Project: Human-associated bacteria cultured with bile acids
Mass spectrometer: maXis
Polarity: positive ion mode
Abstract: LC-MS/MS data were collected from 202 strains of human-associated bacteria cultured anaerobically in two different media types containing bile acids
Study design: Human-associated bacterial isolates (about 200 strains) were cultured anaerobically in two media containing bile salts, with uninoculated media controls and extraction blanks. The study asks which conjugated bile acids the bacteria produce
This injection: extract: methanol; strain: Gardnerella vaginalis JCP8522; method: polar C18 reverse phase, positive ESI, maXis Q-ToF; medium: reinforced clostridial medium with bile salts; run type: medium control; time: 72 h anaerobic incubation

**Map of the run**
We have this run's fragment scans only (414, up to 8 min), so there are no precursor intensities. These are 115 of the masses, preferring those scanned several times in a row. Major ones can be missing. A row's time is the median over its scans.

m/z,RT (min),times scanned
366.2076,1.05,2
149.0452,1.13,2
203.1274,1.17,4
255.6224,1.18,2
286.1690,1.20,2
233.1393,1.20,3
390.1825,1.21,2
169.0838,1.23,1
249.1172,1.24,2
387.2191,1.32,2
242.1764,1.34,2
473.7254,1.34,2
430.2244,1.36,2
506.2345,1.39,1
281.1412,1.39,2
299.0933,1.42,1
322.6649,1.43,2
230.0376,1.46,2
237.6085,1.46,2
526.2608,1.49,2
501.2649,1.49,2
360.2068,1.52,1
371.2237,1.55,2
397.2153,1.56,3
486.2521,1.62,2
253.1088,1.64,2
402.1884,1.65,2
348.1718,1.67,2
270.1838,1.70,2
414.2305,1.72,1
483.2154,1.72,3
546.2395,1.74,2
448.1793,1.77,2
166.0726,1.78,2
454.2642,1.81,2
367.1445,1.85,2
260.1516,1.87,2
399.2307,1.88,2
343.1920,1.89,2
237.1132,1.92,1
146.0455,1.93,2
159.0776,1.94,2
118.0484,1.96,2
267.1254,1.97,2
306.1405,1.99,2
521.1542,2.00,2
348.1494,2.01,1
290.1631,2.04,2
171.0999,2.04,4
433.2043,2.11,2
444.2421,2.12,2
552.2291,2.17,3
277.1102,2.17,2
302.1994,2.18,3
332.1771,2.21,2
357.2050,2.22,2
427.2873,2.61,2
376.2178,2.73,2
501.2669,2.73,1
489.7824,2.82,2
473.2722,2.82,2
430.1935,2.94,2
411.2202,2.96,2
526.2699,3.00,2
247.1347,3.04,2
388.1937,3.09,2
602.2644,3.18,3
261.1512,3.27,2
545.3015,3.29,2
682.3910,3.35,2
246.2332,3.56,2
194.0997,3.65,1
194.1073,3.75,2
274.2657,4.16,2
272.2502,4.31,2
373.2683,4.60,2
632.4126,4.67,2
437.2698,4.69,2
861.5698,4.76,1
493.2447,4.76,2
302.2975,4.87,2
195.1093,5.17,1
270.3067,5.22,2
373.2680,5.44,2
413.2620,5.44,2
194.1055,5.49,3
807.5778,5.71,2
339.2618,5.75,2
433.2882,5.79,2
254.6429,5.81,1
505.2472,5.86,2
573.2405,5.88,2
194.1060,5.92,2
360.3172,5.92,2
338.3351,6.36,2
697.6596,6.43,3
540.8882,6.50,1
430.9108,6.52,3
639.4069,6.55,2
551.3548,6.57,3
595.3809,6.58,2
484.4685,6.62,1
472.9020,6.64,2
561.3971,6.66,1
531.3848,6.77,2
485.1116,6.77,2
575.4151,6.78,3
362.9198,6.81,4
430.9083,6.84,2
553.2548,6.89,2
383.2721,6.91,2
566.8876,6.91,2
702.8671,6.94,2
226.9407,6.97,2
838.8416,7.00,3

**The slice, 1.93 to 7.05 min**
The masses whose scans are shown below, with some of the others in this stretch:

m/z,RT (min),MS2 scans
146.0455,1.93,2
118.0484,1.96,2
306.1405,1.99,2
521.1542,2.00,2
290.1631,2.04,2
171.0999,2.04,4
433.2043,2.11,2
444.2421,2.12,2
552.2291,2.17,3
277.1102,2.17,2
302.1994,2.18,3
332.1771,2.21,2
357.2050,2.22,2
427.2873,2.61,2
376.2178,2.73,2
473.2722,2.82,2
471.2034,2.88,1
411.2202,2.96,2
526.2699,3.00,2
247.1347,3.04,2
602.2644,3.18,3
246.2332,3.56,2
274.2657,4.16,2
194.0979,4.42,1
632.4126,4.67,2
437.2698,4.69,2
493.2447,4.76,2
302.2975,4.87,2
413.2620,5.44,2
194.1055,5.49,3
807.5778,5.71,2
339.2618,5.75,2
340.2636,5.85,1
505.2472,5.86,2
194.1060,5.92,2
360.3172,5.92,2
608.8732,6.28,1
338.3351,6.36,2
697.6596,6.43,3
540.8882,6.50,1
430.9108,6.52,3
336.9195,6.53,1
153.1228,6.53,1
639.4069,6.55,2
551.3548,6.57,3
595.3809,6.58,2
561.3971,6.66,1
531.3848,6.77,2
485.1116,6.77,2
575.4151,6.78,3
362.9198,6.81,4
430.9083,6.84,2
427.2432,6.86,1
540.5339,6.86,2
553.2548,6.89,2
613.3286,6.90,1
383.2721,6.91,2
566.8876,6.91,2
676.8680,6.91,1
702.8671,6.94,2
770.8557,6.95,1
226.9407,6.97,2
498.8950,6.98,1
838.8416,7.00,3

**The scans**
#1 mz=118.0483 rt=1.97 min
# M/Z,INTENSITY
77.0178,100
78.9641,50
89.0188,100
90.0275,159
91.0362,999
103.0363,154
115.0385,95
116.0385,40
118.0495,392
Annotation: Losses from the precursor: HCN to 91.0362.

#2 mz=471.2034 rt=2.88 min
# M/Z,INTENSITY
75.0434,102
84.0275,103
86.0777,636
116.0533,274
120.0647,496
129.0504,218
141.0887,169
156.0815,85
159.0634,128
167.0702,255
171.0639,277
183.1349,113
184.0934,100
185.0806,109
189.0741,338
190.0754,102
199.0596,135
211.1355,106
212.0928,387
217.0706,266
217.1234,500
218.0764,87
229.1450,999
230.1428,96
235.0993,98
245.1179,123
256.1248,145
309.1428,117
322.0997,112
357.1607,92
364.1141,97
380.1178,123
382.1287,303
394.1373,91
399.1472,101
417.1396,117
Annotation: Low-mass fragments fit 156.0815 C11H10N+, 120.0647 C4H10NO3+, 75.0434 C3H7O2+.

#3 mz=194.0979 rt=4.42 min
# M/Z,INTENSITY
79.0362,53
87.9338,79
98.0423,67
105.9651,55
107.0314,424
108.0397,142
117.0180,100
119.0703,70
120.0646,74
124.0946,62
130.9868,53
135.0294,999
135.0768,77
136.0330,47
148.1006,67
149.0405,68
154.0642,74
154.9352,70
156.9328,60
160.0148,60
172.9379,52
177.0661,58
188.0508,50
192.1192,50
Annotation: Low-mass fragments fit 119.0703 C5H11O3+.

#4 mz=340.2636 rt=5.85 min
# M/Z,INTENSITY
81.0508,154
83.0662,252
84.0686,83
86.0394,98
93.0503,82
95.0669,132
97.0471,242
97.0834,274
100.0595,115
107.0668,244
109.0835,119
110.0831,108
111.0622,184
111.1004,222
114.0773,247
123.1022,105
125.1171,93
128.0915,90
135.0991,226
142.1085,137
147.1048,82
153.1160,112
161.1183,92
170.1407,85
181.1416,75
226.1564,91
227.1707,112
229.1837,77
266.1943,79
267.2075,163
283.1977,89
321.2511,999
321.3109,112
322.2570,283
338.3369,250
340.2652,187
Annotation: No annotation.

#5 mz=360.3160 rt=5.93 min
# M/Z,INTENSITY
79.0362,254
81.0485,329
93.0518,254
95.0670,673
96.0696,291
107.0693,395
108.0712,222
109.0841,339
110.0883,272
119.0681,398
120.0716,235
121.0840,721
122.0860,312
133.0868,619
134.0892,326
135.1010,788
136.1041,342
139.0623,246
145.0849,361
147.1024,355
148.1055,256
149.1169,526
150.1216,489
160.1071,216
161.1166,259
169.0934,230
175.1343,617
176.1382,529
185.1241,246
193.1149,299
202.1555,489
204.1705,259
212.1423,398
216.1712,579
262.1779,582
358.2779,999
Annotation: Low-mass fragments fit 160.1071 C6H14N3O2+, 149.1169 C7H17O3+, 147.1024 C7H15O3+, 135.1010 C6H15O3+, 133.0868 C6H13O3+.

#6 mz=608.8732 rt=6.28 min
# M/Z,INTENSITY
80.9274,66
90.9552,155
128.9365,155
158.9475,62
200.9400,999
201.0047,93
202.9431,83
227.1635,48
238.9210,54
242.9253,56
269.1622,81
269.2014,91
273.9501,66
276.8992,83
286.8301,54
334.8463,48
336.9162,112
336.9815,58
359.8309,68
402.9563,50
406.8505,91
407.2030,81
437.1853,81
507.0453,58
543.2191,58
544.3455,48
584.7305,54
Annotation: Reads as inorganic or metal-containing ion.

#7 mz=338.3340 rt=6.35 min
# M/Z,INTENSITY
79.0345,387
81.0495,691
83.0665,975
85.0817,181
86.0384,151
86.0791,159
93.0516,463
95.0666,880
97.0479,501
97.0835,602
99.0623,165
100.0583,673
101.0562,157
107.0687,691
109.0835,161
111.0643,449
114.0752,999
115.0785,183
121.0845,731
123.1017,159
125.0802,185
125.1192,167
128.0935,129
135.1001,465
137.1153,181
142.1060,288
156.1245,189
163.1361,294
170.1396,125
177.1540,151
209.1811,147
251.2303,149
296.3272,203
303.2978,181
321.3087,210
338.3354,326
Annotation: Losses from the precursor: NH3 to 321.3087, H2O + NH3 to 303.2978.

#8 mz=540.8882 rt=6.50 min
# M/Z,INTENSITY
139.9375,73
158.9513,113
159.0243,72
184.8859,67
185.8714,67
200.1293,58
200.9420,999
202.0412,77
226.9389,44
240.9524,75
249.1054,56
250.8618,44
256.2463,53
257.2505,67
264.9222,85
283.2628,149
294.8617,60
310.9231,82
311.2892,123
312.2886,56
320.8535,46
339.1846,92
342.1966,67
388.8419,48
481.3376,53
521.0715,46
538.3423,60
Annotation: Reads as inorganic or metal-containing ion. This scan alone may not settle the call.

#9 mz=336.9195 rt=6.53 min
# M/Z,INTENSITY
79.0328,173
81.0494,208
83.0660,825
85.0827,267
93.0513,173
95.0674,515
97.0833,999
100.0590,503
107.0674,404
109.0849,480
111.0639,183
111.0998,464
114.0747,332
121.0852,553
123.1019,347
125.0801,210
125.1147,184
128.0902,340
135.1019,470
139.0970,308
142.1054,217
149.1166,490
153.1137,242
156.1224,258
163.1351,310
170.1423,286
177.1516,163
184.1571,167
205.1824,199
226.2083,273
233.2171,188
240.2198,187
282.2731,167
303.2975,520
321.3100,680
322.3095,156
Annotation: Low-mass fragments fit 135.1019 C6H15O3+, 121.0852 C5H13O3+.

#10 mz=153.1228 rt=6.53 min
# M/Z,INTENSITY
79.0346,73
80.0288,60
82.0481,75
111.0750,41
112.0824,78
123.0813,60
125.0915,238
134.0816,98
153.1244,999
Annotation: Losses from the precursor: C2H4 to 125.0915, C3H6 to 111.0750.

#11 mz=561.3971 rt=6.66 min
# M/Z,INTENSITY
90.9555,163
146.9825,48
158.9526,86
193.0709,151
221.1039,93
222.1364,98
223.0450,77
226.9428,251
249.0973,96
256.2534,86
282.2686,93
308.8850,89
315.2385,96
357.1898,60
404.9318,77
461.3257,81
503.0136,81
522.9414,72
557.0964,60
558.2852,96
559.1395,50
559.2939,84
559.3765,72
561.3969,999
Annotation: Best ion formula, uncertain: C28H58NaO9+. This scan alone may not settle the call.

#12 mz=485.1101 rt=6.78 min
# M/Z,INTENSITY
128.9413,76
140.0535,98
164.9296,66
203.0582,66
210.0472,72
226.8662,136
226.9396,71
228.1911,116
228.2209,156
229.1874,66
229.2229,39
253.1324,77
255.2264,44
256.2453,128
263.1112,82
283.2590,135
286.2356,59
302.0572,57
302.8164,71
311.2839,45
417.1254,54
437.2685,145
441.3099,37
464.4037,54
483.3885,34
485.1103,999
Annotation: Best ion formula, uncertain: C23H21F3N2NaO3S+. This ion alone may not settle the call.

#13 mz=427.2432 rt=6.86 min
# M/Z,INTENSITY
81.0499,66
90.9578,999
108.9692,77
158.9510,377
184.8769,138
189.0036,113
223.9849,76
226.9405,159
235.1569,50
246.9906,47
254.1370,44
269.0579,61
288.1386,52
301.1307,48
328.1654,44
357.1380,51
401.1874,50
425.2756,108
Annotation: Best ion formula, uncertain: C24H36NaO5+. This scan alone may not settle the call. Some main peaks are unassigned, so the spectrum may be mixed.

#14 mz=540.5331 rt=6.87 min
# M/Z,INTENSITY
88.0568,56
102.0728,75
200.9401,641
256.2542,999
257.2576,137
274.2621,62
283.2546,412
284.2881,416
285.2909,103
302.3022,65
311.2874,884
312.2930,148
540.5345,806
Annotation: Best ion formula, uncertain: C34H70NO3+. This scan alone may not settle the call. Some main peaks are unassigned, so the spectrum may be mixed.

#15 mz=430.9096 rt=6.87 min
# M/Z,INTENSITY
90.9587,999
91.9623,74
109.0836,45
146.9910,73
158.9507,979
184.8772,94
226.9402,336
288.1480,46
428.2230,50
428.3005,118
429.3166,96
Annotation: Reads as salt cluster ion.

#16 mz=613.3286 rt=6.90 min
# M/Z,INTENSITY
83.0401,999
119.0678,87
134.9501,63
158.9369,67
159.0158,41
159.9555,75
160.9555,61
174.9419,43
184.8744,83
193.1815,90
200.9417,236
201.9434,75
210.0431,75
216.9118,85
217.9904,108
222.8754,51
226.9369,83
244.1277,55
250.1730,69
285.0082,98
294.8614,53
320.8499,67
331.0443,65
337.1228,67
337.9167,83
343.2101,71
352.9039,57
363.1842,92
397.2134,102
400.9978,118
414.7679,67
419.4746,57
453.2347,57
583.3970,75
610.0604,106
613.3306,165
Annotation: Best ion formula, uncertain: C34H37N12+. This scan alone may not settle the call. Some main peaks are unassigned, so the spectrum may be mixed.

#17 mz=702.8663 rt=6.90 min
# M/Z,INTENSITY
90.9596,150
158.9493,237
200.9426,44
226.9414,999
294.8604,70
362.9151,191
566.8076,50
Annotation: Reads as salt cluster ion. This scan alone may not settle the call.

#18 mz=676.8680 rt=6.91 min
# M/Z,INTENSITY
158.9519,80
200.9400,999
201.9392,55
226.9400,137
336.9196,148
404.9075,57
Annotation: Reads as inorganic or metal-containing ion.

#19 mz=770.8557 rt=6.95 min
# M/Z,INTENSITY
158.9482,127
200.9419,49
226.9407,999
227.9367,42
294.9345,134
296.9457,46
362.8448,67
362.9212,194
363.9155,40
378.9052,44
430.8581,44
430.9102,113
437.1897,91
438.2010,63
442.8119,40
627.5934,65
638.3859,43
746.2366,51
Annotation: Reads as salt cluster ion. This scan alone may not settle the call.

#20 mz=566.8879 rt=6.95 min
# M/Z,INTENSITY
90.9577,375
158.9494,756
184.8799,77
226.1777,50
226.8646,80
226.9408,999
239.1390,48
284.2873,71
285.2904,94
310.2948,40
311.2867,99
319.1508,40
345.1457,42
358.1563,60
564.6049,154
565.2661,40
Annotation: Reads as salt cluster ion.

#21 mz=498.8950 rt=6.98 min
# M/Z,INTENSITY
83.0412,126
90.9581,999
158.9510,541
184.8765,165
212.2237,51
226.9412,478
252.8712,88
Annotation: Reads as inorganic or metal-containing ion.

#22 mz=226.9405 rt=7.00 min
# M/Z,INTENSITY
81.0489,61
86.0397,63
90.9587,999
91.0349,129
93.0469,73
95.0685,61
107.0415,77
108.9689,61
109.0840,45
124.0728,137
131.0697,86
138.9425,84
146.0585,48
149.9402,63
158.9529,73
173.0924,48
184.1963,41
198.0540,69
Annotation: Best ion formula, uncertain: C8HCl2N2O2+. This scan alone may not settle the call.

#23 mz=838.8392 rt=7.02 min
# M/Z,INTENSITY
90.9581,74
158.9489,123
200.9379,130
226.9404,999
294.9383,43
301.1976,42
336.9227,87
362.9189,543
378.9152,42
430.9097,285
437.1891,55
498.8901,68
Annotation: Reads as salt cluster ion. This scan alone may not settle the call.

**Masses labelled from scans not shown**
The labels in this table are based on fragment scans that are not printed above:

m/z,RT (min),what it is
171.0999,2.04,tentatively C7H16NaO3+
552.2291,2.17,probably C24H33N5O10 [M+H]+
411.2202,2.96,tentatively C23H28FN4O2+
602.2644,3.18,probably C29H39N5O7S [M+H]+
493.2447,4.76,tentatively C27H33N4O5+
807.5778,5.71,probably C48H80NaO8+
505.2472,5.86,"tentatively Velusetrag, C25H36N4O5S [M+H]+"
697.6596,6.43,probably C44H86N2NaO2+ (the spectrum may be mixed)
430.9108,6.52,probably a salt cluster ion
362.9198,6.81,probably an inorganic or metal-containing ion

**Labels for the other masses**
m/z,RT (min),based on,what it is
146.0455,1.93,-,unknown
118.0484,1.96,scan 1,unknown
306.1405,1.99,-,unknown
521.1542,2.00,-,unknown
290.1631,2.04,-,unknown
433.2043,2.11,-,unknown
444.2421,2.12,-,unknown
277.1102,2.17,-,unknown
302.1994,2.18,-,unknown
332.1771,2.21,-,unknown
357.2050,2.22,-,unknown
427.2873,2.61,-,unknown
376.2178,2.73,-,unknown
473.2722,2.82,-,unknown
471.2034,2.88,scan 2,unknown
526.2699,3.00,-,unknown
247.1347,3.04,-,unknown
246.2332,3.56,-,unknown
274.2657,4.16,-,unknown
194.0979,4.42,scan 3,unknown
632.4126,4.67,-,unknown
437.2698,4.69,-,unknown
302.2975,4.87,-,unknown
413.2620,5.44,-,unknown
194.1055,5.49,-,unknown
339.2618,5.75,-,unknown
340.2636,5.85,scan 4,unknown
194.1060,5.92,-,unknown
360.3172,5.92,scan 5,unknown
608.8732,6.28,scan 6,probably an inorganic or metal-containing ion
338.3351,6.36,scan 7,unknown
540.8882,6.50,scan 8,probably an inorganic or metal-containing ion
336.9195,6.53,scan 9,unknown
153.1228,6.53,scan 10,unknown
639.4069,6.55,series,"probably a PEG-type polymer or detergent, in a series with steps of C2H4O"
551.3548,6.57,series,"probably a PEG-type polymer or detergent, in a series with steps of C2H4O"
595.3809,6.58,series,"probably a PEG-type polymer or detergent, in a series with steps of C2H4O"
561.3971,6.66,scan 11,tentatively C28H58NaO9+
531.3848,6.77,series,"probably a PEG-type polymer or detergent, in a series with steps of C2H4O"
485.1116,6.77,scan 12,tentatively C23H21F3N2NaO3S+
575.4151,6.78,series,"probably a PEG-type polymer or detergent, in a series with steps of C2H4O"
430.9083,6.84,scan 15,probably a salt cluster ion
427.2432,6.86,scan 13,tentatively C24H36NaO5+ (the spectrum may be mixed)
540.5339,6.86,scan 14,tentatively C34H70NO3+ (the spectrum may be mixed)
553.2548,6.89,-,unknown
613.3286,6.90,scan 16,tentatively C34H37N12+ (the spectrum may be mixed)
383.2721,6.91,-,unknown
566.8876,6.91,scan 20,probably a salt cluster ion
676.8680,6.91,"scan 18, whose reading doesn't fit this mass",unknown
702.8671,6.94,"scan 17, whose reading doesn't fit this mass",unknown
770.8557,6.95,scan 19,probably a salt cluster ion
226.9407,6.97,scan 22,tentatively C8HCl2N2O2+
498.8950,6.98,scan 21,probably an inorganic or metal-containing ion
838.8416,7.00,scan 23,probably a salt cluster ion